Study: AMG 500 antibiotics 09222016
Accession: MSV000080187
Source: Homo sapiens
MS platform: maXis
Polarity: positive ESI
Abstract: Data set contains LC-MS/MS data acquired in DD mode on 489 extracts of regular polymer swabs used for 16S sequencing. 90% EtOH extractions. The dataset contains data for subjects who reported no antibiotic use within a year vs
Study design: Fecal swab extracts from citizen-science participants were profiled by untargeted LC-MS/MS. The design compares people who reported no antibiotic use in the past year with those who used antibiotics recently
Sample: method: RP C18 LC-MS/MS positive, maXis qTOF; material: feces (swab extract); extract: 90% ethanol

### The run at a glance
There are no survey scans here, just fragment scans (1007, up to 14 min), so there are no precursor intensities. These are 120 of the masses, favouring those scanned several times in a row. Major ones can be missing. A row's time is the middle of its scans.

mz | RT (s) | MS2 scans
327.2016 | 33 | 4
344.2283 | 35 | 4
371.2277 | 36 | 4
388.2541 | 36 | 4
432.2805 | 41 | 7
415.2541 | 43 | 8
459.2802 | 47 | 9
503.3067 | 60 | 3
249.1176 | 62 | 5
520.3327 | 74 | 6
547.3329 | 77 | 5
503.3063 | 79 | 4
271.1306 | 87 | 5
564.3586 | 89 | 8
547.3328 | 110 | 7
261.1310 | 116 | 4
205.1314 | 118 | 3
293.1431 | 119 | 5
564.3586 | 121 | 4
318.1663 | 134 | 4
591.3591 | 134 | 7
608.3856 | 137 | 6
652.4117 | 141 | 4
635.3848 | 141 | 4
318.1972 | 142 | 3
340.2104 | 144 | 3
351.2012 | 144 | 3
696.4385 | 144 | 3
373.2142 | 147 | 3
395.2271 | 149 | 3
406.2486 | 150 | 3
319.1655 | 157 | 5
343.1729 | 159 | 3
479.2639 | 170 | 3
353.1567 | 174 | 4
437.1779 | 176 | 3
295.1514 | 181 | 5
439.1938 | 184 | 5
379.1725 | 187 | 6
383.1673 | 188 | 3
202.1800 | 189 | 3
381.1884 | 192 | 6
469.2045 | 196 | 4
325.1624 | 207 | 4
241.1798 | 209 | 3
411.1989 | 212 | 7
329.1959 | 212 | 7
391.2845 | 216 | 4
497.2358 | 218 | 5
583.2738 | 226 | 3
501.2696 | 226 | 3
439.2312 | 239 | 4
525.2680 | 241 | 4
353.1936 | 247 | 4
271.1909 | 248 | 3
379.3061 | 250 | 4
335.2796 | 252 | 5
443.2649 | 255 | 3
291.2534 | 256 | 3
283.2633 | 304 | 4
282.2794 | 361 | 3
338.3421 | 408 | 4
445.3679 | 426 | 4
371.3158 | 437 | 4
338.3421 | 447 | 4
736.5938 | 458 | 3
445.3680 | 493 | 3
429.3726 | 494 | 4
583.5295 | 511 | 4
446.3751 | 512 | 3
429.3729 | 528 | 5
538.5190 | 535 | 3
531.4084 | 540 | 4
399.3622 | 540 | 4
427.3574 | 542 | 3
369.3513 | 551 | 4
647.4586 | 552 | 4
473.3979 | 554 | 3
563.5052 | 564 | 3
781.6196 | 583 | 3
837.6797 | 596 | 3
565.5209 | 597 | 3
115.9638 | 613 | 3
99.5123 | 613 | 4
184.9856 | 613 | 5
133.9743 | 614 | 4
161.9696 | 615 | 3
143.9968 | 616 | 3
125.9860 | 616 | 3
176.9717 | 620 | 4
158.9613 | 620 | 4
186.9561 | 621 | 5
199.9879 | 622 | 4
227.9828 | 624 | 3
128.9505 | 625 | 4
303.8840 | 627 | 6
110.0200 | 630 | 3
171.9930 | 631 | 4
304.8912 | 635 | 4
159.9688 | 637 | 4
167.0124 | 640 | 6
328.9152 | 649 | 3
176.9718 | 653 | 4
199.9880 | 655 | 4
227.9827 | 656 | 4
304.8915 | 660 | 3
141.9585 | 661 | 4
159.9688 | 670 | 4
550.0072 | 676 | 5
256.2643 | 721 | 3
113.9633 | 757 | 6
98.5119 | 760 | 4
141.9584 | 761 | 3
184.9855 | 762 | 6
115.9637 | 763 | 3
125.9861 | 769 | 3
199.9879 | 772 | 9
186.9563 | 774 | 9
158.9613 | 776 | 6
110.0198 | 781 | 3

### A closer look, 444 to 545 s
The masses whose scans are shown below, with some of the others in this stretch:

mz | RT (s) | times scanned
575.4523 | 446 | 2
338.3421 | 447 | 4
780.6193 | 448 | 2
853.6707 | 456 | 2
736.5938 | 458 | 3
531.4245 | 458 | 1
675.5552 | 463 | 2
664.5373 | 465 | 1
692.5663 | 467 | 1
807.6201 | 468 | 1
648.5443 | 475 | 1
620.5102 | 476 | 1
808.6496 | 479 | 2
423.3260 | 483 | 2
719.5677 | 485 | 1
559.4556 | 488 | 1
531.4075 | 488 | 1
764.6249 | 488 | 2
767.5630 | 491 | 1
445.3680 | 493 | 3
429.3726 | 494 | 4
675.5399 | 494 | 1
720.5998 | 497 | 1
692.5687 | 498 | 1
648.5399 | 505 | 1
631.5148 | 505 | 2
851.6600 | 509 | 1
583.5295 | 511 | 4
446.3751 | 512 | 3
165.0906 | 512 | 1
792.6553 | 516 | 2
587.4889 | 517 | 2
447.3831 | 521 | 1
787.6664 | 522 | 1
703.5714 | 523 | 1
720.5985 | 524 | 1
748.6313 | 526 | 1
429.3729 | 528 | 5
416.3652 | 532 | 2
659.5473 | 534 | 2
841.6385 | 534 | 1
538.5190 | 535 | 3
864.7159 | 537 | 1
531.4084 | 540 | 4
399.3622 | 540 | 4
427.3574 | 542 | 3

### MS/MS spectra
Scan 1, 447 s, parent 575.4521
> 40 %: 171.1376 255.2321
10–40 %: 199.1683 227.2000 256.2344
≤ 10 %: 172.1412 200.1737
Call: Tentative composition C32H63O8+.
Candidates for C32H62O8 [M+H]+, with the chance of each: CCCCCCCCCCCCCC(=O)OCCOCCOCCOCCOCCOC(=O)CCCCCCC (in silico) (16%) | not listed (84%)
Annotated peaks: 255.2321 C16H31O2+ | 227.2000 C14H27O2+ | 199.1683 C12H23O2+ | 171.1376 C10H19O2+

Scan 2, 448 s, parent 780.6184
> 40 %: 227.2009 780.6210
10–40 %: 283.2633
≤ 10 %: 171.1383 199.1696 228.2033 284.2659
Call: Tentative composition C42H86NO11+.
Candidates for C42H82O11 [M+NH4]+, with the chance of each: CCCCCCCCCCCCCC(=O)OCCOCCOCCOCCOCCOCCOCCOCCOC(=O)CCCCCCCCCCC (in silico) (14%) | not listed (86%)
Annotated peaks: 780.6210 precursor | 283.2633 C18H35O2+ | 227.2009 C14H27O2+ | 199.1696 C12H23O2+ | 171.1383 C10H19O2+

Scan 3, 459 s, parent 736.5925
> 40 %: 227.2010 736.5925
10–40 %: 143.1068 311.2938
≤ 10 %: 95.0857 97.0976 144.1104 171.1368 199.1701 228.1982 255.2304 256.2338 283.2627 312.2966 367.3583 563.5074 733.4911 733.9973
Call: Low-mass fragments fit 143.1068 C8H15O2+, 95.0857 C7H11+.

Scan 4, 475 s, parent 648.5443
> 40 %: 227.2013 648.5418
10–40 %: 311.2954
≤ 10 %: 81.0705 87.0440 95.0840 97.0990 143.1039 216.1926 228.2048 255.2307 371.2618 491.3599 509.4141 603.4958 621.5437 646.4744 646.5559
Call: Low-mass fragments fit 87.0440 C4H7O2+, 81.0705 C6H9+.

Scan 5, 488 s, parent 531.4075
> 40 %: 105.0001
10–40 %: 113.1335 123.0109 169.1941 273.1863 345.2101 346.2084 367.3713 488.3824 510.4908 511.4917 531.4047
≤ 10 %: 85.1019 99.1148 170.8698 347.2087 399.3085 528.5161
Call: Likely CCCCCCCCCCCCOC(=O)CCSCCC(=O)OCCCCCCC(O)CCCCC or a close isomer (C30H58O5S, [M+H]+).
Annotated peaks: 531.4047 precursor | 345.2101 C18H33O4S+ loss of C12H26O | 273.1863 C15H29O2S+ | 169.1941 C12H25+ | 123.0109 C3H7O3S+ | 105.0001 C3H5O2S+

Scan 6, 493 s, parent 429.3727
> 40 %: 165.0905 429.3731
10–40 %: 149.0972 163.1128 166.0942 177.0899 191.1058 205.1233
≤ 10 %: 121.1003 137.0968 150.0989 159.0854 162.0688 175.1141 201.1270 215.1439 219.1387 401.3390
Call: Ion formula C29H49O2+; adduct and structure open. A better scan would help confirm this.
Annotated peaks: 429.3731 precursor | 401.3390 C27H45O2+ loss of C2H4 | 201.1270 C14H17O+ | 191.1058 C12H15O2+ | 177.0899 C11H13O2+ | 165.0905 C10H13O2+ | 121.1003 C9H13+

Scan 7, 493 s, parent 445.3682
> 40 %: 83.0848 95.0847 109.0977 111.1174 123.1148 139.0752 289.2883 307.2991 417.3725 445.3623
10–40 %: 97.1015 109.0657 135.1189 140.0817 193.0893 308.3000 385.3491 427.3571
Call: Ion formula C29H49O3+; adduct and structure open.

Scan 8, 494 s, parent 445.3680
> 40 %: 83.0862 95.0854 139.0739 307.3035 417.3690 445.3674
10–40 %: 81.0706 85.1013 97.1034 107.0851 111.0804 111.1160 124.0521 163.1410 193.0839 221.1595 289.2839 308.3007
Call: Tentative composition C29H49O3+.
Annotated peaks: 445.3674 precursor | 417.3690 C28H49O2+ loss of CO | 193.0839 C11H13O3+ | 139.0739 C8H11O2+ | 124.0521 C7H8O2+• | 111.1160 C8H15+ | 111.0804 C7H11O+ | 107.0851 C8H11+ | 95.0854 C7H11+ | 85.1013 C6H13+ | 83.0862 C6H11+ | 81.0706 C6H9+

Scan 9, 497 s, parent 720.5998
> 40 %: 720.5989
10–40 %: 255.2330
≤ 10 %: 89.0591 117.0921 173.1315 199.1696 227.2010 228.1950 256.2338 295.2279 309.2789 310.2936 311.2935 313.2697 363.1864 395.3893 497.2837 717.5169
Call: Low-mass fragments fit 173.1315 C13H17+, 89.0591 C4H9O2+.

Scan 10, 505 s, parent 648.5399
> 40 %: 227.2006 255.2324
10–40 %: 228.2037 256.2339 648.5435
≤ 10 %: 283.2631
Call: Ranked ion formulas (unconfirmed): C36H74NO8+ 0.66. Assuming C36H74NO8+: assigned product ions: 283.2631 C18H35O2+, 255.2324 C16H31O2+, 227.2006 C14H27O2+.

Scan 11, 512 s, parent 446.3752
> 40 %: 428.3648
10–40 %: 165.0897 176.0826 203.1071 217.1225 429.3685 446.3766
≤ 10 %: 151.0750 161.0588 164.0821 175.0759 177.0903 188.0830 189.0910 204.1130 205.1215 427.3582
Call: Losses from the precursor: H2O to 428.3648. Ranked ion formulas (unconfirmed): C27H48N3O2+ 0.41; C25H53NO3P+ 0.12.

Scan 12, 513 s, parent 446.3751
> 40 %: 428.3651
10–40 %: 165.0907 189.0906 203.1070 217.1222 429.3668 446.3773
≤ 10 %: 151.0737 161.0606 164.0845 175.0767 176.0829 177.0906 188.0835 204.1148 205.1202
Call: Ranked ion formulas (unconfirmed): C25H53NO3P+ 0.17.

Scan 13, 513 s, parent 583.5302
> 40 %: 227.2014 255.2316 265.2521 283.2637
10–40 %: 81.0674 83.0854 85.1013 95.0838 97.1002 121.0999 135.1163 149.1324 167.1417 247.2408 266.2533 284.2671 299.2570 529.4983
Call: C36H71O5+; most likely C36H70O5 as [M+H]+. No structure assigned.
Candidates for C36H70O5 [M+H]+, with the chance of each: 12-(12-hydroxyoctadecanoyloxy)octadecanoic acid, CCCCCCC(O)CCCCCCCCCCC(=O)OC(CCCCCC)CCCCCCCCCCC(=O)O (7%) | 12-(7-hydroxyoctadecanoyloxy)octadecanoic acid, CCCCCCCCCCCC(O)CCCCCC(=O)OC(CCCCCC)CCCCCCCCCCC(=O)O (5%) | 18-(18-hydroxyoctadecanoyloxy)octadecanoic acid, O=C(O)CCCCCCCCCCCCCCCCCOC(=O)CCCCCCCCCCCCCCCCCO (3%) | not listed (85%)
Annotated peaks: 529.4983 C36H65O2+ loss of 3 H2O | 299.2570 C18H35O3+ | 283.2637 C18H35O2+ | 265.2521 C18H33O+ | 255.2316 C16H31O2+ | 247.2408 C18H31+ | 167.1417 C11H19O+ | 149.1324 C11H17+ | 135.1163 C10H15+ | 121.0999 C9H13+ | 97.1002 C7H13+ | 85.1013 C6H13+ | 83.0854 C6H11+

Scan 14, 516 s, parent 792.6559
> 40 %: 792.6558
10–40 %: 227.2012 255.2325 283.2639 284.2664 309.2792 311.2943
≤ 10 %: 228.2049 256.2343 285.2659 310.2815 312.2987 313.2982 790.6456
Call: Tentative composition C44H90NO10+.
Candidates for C44H86O10 [M+NH4]+, with the chance of each: CCCCCCCCCCCCCCCCCC(=O)OCCOCCOCCOCCOCCOCCOCCOC(=O)CCCCCCCCCCC (44%) | not listed (56%)
Annotated peaks: 792.6558 precursor | 311.2943 C20H39O2+ | 309.2792 C20H37O2+ | 283.2639 C18H35O2+ | 255.2325 C16H31O2+ | 227.2012 C14H27O2+

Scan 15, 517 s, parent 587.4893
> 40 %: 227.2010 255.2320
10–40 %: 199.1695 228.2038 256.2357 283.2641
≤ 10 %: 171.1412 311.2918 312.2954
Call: Tentative composition C34H67O7+. A better scan would help confirm this.
Annotated peaks: 311.2918 C20H39O2+ | 255.2320 C16H31O2+ | 227.2010 C14H27O2+ | 199.1695 C12H23O2+

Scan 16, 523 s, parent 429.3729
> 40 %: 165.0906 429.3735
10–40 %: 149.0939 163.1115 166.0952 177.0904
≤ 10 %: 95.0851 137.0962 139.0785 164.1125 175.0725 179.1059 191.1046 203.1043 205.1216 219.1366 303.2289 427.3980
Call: C29H49O2+; most likely C29H48O2 as [M+H]+. No structure assigned.
Annotated peaks: 429.3735 precursor | 303.2289 C20H31O2+ loss of C9H18 | 219.1366 C14H19O2+ | 205.1216 C13H17O2+ | 179.1059 C11H15O2+ | 177.0904 C11H13O2+ | 165.0906 C10H13O2+ | 163.1115 C11H15O+ | 137.0962 C9H13O+ | 95.0851 C7H11+

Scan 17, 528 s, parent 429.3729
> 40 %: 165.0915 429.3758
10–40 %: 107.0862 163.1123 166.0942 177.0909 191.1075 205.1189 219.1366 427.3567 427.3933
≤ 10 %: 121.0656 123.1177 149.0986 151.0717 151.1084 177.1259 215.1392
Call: Ranked ion formulas (unconfirmed): C29H49O2+ 0.68. Assuming C29H49O2+: assigned product ions: 219.1366 C14H19O2+, 177.1259 C12H17O+, 177.0909 C11H13O2+, 165.0915 C10H13O2+, 107.0862 C8H11+.

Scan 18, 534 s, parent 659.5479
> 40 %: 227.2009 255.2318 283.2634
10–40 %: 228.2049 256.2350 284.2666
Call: Tentative composition C38H75O8+. Another ion of the same compound would help confirm this.
Annotated peaks: 283.2634 C18H35O2+ | 255.2318 C16H31O2+ | 227.2009 C14H27O2+

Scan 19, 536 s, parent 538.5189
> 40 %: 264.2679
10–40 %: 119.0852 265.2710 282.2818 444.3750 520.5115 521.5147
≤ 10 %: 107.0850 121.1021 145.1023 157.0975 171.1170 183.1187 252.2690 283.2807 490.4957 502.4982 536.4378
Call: Likely the lipid Cer 34:1;O2 (C34H67NO3, [M+H]+). A better scan would help confirm this.
Annotated peaks: 502.4982 C34H64NO+ loss of 2 H2O | 490.4957 C33H64NO+ loss of CH4O2 | 264.2679 C18H34N+ | 252.2690 C17H34N+ | 171.1170 C13H15+ | 119.0852 C9H11+ | 107.0850 C8H11+

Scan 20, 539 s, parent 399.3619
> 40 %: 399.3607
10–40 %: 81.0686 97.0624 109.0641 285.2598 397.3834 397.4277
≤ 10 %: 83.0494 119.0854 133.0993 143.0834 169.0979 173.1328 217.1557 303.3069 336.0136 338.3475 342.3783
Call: C28H47O+; most likely C28H46O as [M+H]+. No structure assigned.

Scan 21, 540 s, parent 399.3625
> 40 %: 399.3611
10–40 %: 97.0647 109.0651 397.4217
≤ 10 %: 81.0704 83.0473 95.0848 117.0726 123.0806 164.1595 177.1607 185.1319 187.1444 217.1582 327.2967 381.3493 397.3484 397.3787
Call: C28H47O+; most likely C28H46O as [M+H]+. No structure assigned. Class: Steroids and steroid derivatives.
Candidates for C28H46O [M+H]+, with the chance of each: campest-4-en-3-one, CC(C)C(C)CCC(C)C1CCC2C3CCC4=CC(=O)CCC4(C)C3CCC12C (15%) | CCC(C)CCCC(C)C1CCC2C3CCC4=CC(=O)CCC4(C)C3CCC12C (14%) | CCC(CCCC(C)C)C1CCC2C3CCC4=CC(=O)CCC4(C)C3CCC12C (8%) | CC(C)CCCC(C)C1CCC2C3C(C)CC4=CC(=O)CCC4(C)C3CCC12C (7%) | CCC(CCCC1CCC2C3CCC4=CC(=O)CCC4(C)C3CCC12C)C(C)C (4%) | not listed (52%)
Annotated peaks: 399.3611 precursor | 381.3493 C28H45+ loss of H2O | 217.1582 C15H21O+ loss of C13H26 | 185.1319 C14H17+ | 123.0806 C8H11O+ | 109.0651 C7H9O+ | 97.0647 C6H9O+ | 95.0848 C7H11+ | 81.0704 C6H9+

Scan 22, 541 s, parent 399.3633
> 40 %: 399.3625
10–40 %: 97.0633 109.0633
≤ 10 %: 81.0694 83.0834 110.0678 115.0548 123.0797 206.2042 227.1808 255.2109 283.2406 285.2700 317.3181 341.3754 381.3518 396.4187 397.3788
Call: Ion formula C28H47O+; adduct and structure open. A better scan would help confirm this.

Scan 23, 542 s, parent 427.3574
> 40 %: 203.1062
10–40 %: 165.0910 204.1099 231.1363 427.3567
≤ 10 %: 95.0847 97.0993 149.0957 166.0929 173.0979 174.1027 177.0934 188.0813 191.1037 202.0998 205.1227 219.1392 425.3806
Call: Ion formula C29H47O2+; adduct and structure open. A better scan would help confirm this.
Candidates, with the chance of each: CC(C)=CCCC(C)=CCCC(C)CCCC1(C)CCc2c(C)c(O)c(C)c(C)c2O1 as [M+H]+ (23%) | Cc1c(C)c2c(c(C)c1O)CC(=O)C(C)(CCCC(C)CCCC(C)CCCC(C)C)O2 as [M+H-H2O]+ (6%) | not listed (71%)
Annotated peaks: 427.3567 precursor | 231.1363 C15H19O2+ loss of C14H28 | 205.1227 C13H17O2+ | 203.1062 C13H15O2+ | 165.0910 C10H13O2+ | 149.0957 C10H13O+ | 95.0847 C7H11+

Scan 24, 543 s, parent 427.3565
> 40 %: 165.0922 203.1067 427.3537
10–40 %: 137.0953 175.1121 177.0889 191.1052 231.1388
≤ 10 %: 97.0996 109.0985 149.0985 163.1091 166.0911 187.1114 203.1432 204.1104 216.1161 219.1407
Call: Ion formula C29H47O2+; adduct and structure open. A better scan would help confirm this.
Candidates, with the chance of each: CC(C)=CCCC(C)=CCCC(C)CCCC1(C)CCc2c(C)c(O)c(C)c(C)c2O1 as [M+H]+ (23%) | Cc1c(C)c2c(c(C)c1O)CC(=O)C(C)(CCCC(C)CCCC(C)CCCC(C)C)O2 as [M+H-H2O]+ (6%) | not listed (71%)
Annotated peaks: 427.3537 precursor | 203.1432 C14H19O+ | 203.1067 C13H15O2+ | 191.1052 C12H15O2+ | 187.1114 C13H15O+ | 175.1121 C12H15O+ | 137.0953 C9H13O+

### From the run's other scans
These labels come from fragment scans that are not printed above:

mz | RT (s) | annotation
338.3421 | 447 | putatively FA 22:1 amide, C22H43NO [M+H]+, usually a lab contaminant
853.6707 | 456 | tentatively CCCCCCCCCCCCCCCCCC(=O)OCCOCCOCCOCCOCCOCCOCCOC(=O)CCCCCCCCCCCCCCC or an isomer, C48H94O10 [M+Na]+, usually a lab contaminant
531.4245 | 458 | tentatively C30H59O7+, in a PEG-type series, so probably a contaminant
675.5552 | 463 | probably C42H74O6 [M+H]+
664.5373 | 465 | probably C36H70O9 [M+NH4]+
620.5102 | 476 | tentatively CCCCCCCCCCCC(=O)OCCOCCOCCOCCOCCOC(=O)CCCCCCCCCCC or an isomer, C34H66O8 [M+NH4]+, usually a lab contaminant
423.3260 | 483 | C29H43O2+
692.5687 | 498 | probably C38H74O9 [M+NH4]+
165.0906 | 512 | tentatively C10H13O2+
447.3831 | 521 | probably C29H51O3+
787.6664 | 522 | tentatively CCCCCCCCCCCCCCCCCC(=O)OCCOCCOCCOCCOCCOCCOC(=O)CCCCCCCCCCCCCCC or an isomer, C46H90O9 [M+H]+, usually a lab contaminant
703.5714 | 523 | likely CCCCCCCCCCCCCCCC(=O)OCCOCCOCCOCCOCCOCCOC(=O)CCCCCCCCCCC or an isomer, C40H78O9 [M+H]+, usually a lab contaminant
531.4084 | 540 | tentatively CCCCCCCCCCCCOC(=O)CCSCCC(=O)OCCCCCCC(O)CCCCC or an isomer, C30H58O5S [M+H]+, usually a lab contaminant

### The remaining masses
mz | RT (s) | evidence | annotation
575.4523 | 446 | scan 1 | tentatively C32H63O8+, in a PEG-type series, so probably a contaminant
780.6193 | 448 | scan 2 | tentatively C42H86NO11+
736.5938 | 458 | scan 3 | unknown
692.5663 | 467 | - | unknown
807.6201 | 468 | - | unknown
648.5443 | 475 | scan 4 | unknown
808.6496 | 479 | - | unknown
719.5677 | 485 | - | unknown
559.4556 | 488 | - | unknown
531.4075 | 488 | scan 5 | likely CCCCCCCCCCCCOC(=O)CCSCCC(=O)OCCCCCCC(O)CCCCC or an isomer, C30H58O5S [M+H]+, usually a lab contaminant
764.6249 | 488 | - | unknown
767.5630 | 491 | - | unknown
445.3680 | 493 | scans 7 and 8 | probably C29H49O3+
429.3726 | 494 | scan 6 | probably C29H49O2+
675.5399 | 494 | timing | probably [M+H]+ of the molecule that gives 692.5687 (C38H74O9)
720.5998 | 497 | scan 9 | unknown
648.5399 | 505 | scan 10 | unknown
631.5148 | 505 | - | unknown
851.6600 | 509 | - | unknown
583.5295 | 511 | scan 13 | probably C36H70O5 [M+H]+
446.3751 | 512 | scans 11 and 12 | unknown
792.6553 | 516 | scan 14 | tentatively C44H90NO10+
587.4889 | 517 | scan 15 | tentatively C34H67O7+
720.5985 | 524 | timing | probably [M+NH4]+ of the molecule that gives 703.5714 (C40H78O9), usually a lab contaminant
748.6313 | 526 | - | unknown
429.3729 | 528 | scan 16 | probably C29H48O2 [M+H]+
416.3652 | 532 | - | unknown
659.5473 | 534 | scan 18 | tentatively C38H75O8+
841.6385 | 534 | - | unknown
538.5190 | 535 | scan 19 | likely Cer 34:1;O2, C34H67NO3 [M+H]+
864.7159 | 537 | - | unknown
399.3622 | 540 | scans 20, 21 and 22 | probably C28H46O [M+H]+
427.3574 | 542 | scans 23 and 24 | probably C29H47O2+

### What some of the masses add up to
- At 498 s, 2 masses probably come from one molecule, C38H74O9: 692.5687 [M+NH4]+ and 675.5399 [M+H]+.
- At 523 s, 2 masses probably come from one molecule, likely CCCCCCCCCCCCCCCC(=O)OCCOCCOCCOCCOCCOCCOC(=O)CCCCCCCCCCC or an isomer (C40H78O9), usually a lab contaminant: 703.5714 [M+H]+ and 720.5985 [M+NH4]+.